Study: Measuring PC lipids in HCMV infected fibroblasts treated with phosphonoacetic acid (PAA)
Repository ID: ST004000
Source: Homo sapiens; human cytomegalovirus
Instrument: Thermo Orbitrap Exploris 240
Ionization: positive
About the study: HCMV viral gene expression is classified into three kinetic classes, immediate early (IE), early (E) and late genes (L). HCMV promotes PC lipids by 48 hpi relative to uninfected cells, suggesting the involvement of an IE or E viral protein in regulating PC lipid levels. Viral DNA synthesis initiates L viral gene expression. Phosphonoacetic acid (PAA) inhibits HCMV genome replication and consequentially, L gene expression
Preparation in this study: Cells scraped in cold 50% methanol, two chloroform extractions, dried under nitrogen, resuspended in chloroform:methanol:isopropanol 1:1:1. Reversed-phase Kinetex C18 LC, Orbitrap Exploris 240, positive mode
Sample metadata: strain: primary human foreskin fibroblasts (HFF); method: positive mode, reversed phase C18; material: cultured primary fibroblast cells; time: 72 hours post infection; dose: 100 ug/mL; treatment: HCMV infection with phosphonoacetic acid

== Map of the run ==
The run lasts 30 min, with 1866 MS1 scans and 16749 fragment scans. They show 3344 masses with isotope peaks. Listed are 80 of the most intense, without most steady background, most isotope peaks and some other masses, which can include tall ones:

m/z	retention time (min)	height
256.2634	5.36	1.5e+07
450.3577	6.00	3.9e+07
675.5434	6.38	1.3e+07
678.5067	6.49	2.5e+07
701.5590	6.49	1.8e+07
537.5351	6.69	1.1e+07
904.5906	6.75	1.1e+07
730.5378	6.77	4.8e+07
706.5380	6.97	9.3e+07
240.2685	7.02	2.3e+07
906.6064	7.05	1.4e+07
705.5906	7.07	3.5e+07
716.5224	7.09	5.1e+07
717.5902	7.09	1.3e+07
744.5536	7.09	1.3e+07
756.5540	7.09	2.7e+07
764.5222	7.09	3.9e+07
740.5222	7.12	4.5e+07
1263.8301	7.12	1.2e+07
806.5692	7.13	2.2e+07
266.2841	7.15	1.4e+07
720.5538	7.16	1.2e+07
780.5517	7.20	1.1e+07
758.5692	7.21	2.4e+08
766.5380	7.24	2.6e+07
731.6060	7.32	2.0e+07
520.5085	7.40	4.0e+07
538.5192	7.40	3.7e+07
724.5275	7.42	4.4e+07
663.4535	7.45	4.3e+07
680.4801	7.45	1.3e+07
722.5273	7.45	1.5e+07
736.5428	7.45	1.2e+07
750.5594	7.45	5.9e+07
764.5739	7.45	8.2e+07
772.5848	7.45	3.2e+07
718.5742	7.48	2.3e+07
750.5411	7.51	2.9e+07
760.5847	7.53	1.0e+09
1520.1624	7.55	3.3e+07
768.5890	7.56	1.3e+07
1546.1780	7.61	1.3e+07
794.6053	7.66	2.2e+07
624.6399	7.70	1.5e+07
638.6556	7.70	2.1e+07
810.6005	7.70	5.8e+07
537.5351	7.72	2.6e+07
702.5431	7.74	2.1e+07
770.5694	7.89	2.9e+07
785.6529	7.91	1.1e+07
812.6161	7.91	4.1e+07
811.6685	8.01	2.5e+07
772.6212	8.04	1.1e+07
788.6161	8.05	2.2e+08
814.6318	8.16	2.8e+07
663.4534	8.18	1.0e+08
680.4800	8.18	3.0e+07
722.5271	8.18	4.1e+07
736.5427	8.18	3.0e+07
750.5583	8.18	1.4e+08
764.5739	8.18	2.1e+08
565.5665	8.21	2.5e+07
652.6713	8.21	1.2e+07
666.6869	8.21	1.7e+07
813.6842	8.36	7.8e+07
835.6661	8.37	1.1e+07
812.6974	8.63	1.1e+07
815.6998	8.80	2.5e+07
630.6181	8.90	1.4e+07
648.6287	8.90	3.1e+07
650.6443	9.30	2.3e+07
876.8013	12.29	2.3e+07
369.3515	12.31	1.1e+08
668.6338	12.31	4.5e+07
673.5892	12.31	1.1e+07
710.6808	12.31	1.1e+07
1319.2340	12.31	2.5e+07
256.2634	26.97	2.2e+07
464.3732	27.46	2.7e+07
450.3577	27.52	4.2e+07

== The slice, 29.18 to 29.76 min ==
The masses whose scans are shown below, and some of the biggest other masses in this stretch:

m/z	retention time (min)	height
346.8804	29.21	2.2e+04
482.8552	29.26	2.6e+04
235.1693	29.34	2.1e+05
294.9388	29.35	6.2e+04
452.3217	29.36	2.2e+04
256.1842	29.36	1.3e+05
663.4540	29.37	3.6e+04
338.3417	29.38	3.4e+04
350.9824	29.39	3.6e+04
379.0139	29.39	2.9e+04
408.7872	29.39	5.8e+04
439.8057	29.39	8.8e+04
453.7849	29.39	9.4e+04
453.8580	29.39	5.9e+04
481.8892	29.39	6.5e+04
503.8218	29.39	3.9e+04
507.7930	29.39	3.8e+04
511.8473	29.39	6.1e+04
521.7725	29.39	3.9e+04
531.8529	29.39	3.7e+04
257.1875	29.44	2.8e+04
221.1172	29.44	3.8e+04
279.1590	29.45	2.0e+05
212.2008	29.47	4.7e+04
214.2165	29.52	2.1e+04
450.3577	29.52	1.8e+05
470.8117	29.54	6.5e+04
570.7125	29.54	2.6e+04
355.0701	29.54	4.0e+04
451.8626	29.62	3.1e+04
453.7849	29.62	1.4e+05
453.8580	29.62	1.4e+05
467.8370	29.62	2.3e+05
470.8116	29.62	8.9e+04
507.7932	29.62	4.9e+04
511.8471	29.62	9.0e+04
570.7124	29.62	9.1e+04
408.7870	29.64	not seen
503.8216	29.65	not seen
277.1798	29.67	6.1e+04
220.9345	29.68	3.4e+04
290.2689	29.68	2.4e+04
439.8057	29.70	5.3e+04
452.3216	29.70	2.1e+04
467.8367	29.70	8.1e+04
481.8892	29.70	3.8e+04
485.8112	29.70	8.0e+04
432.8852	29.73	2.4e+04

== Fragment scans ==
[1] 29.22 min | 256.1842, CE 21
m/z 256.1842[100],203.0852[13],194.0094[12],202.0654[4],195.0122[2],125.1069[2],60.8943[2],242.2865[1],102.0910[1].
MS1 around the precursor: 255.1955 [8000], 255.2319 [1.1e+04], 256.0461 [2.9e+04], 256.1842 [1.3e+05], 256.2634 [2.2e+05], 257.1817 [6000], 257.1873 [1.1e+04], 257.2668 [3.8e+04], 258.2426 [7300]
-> Formula: undetermined. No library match. The spectrum may be mixed.

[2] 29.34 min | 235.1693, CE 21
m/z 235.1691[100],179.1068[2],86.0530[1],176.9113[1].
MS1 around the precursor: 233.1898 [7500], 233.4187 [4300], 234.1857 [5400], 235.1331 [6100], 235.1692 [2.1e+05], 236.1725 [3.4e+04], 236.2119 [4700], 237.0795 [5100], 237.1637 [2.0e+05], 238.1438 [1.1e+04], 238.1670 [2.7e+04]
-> Tentative composition C15H23O2+.

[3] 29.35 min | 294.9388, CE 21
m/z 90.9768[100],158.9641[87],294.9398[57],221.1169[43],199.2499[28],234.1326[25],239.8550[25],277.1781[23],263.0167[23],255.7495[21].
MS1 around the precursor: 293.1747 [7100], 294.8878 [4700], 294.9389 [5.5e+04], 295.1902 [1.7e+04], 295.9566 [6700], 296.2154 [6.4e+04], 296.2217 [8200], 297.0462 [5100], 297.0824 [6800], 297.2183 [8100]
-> Reads as salt cluster ion. Estimated probability 0.95.

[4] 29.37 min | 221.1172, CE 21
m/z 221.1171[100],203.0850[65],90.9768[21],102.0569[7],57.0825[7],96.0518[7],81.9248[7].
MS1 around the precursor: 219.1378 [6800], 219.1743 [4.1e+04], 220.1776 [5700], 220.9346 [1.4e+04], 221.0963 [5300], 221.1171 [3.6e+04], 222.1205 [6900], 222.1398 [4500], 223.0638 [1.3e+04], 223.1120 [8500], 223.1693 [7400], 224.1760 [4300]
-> Tentative composition C13H17O3+. Possibly formed in the source.

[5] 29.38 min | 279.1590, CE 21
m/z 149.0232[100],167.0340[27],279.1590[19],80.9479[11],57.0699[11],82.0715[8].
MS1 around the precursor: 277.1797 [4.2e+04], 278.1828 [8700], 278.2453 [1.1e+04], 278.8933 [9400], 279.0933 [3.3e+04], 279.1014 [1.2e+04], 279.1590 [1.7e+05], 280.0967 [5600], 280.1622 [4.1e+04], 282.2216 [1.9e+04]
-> [M+H]+ of C16H22O4; best candidate, uncertain: MEHP, CCCCC(CC)COC(=O)c1ccccc1C(=O)O. Estimated probability 0.66. Likely class: Benzene and substituted derivatives.
Chance of each structure for C16H22O4 [M+H]+: MEHP, CCCCC(CC)COC(=O)c1ccccc1C(=O)O 0.66 | Octyl hydrogen phthalate, CCCCCCCCOC(=O)c1ccccc1C(=O)O 0.04 | something else 0.30
Assigned peaks: 57.0699 C4H9+ | 149.0232 C8H5O3+ | 167.0340 C8H7O4+ | 279.1590 C16H23O4+ (precursor)

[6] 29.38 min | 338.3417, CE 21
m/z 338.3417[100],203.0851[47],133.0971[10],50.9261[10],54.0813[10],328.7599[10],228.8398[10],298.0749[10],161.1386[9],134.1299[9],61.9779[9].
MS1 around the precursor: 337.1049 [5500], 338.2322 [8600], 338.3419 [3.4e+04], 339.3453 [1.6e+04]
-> Tentative composition C22H44NO+. This scan alone may not settle the call.

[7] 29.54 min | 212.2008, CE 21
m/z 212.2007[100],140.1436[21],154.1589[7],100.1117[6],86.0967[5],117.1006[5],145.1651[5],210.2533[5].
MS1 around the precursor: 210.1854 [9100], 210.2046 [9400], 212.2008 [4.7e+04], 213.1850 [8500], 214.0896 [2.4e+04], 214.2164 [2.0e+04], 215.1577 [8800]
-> Ion formula C13H26NO+; adduct and structure open. Estimated probability 0.94.
Assigned peaks: 86.0967 C5H12N+ | 100.1117 C6H14N+ | 140.1436 C9H18N+ (C4H8O lost) | 154.1589 C10H20N+ (C3H6O lost) | 212.2007 C13H26NO+ (precursor)

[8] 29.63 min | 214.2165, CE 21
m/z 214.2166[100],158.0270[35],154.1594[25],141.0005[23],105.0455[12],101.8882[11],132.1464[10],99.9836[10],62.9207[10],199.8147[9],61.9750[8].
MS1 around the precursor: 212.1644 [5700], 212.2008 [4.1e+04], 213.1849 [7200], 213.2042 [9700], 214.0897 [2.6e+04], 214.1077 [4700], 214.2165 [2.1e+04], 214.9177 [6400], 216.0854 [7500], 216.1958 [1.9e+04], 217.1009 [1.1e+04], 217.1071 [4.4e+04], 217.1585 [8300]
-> Tentative composition C13H28NO+. The spectrum may be mixed.

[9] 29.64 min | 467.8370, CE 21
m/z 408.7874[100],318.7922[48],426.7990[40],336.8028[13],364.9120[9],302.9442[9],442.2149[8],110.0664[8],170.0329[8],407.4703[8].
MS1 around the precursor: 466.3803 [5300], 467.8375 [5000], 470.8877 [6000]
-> Reads as inorganic or metal-containing ion. Estimated probability 0.80.

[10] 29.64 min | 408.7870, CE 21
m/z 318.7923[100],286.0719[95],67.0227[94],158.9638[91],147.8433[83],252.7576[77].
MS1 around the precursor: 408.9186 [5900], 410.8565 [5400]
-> Reads as inorganic or metal-containing ion. Estimated probability 0.65.

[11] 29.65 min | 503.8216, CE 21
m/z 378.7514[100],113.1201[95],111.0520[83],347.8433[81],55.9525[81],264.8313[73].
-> Reads as inorganic or metal-containing ion. Estimated probability 0.65.

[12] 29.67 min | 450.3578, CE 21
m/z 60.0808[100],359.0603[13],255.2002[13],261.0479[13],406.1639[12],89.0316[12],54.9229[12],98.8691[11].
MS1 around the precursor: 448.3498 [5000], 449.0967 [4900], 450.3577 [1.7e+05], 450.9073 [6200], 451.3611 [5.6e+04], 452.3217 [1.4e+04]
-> Tentative composition C27H48NO4+. This scan alone may not settle the call. Estimated probability 0.80.
Assigned peaks: 60.0808 C3H10N+

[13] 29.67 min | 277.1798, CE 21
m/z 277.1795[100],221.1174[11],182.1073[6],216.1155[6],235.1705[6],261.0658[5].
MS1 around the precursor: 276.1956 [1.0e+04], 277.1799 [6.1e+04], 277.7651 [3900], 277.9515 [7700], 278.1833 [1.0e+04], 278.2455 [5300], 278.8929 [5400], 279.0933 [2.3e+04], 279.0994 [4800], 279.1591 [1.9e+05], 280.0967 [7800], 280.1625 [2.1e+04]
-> Tentative composition C17H25O3+.

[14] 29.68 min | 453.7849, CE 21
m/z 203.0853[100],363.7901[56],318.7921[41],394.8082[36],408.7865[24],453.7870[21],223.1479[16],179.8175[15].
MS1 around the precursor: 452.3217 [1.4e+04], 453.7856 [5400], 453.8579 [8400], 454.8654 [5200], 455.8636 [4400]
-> Reads as inorganic or metal-containing ion. This scan alone may not settle the call. Estimated probability 0.78. The spectrum may be mixed.

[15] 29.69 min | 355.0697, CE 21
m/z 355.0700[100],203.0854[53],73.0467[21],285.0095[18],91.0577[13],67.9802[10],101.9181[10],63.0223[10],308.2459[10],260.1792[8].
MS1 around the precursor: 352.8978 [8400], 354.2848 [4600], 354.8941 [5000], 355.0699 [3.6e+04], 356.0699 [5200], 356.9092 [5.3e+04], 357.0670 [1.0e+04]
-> Reads as siloxane background ion. Estimated probability 0.95.

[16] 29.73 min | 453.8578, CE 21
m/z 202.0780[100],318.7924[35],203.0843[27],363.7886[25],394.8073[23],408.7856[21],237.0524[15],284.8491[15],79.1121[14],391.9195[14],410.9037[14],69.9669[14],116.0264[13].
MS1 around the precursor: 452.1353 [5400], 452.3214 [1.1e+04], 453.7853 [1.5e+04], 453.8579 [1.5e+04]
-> Reads as inorganic or metal-containing ion. This scan alone may not settle the call. Estimated probability 0.78.

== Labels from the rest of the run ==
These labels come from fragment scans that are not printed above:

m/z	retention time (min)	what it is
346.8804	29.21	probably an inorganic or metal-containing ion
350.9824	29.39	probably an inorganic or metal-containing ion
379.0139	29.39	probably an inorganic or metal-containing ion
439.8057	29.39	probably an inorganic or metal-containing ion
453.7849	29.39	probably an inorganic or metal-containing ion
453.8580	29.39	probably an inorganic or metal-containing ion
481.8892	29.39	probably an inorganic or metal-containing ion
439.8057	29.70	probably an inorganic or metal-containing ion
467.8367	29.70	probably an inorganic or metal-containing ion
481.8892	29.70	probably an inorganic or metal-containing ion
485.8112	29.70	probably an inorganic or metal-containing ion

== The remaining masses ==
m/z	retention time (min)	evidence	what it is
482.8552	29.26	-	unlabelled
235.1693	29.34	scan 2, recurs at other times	tentatively C15H23O2+ (perhaps background, or a peak's tail)
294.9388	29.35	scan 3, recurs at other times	probably a salt cluster ion (perhaps background, or a peak's tail)
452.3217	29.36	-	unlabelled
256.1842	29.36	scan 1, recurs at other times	unlabelled (perhaps background, or a peak's tail)
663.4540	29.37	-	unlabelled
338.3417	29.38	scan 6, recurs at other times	tentatively C22H44NO+ (perhaps background, or a peak's tail)
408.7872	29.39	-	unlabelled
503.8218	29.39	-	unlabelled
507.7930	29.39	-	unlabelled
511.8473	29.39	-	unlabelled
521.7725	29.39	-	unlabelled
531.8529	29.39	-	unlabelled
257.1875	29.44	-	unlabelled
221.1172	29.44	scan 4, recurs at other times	tentatively C13H17O3+ (perhaps background, or a peak's tail)
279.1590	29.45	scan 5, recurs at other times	tentatively MEHP, C16H22O4 [M+H]+, usually a lab contaminant (perhaps background, or a peak's tail)
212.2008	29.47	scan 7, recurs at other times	C13H26NO+ (perhaps background, or a peak's tail)
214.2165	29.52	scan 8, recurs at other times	tentatively C13H28NO+ (the spectrum may be mixed) (perhaps background, or a peak's tail)
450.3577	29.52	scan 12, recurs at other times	tentatively C27H48NO4+ (perhaps background, or a peak's tail)
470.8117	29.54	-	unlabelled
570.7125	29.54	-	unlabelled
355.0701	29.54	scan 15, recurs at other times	probably a siloxane background ion (perhaps background, or a peak's tail)
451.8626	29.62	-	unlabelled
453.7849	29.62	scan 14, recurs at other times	probably an inorganic or metal-containing ion (perhaps background, or a peak's tail)
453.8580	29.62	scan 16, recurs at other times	probably an inorganic or metal-containing ion (perhaps background, or a peak's tail)
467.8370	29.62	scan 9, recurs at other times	probably an inorganic or metal-containing ion (perhaps background, or a peak's tail)
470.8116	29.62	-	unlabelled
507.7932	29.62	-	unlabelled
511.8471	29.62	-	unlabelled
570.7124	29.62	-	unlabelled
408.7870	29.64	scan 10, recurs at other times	probably an inorganic or metal-containing ion (not in the survey scan, so doubtful) (perhaps background, or a peak's tail)
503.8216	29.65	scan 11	probably an inorganic or metal-containing ion (not in the survey scan, so doubtful)
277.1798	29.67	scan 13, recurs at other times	tentatively C17H25O3+ (perhaps background, or a peak's tail)
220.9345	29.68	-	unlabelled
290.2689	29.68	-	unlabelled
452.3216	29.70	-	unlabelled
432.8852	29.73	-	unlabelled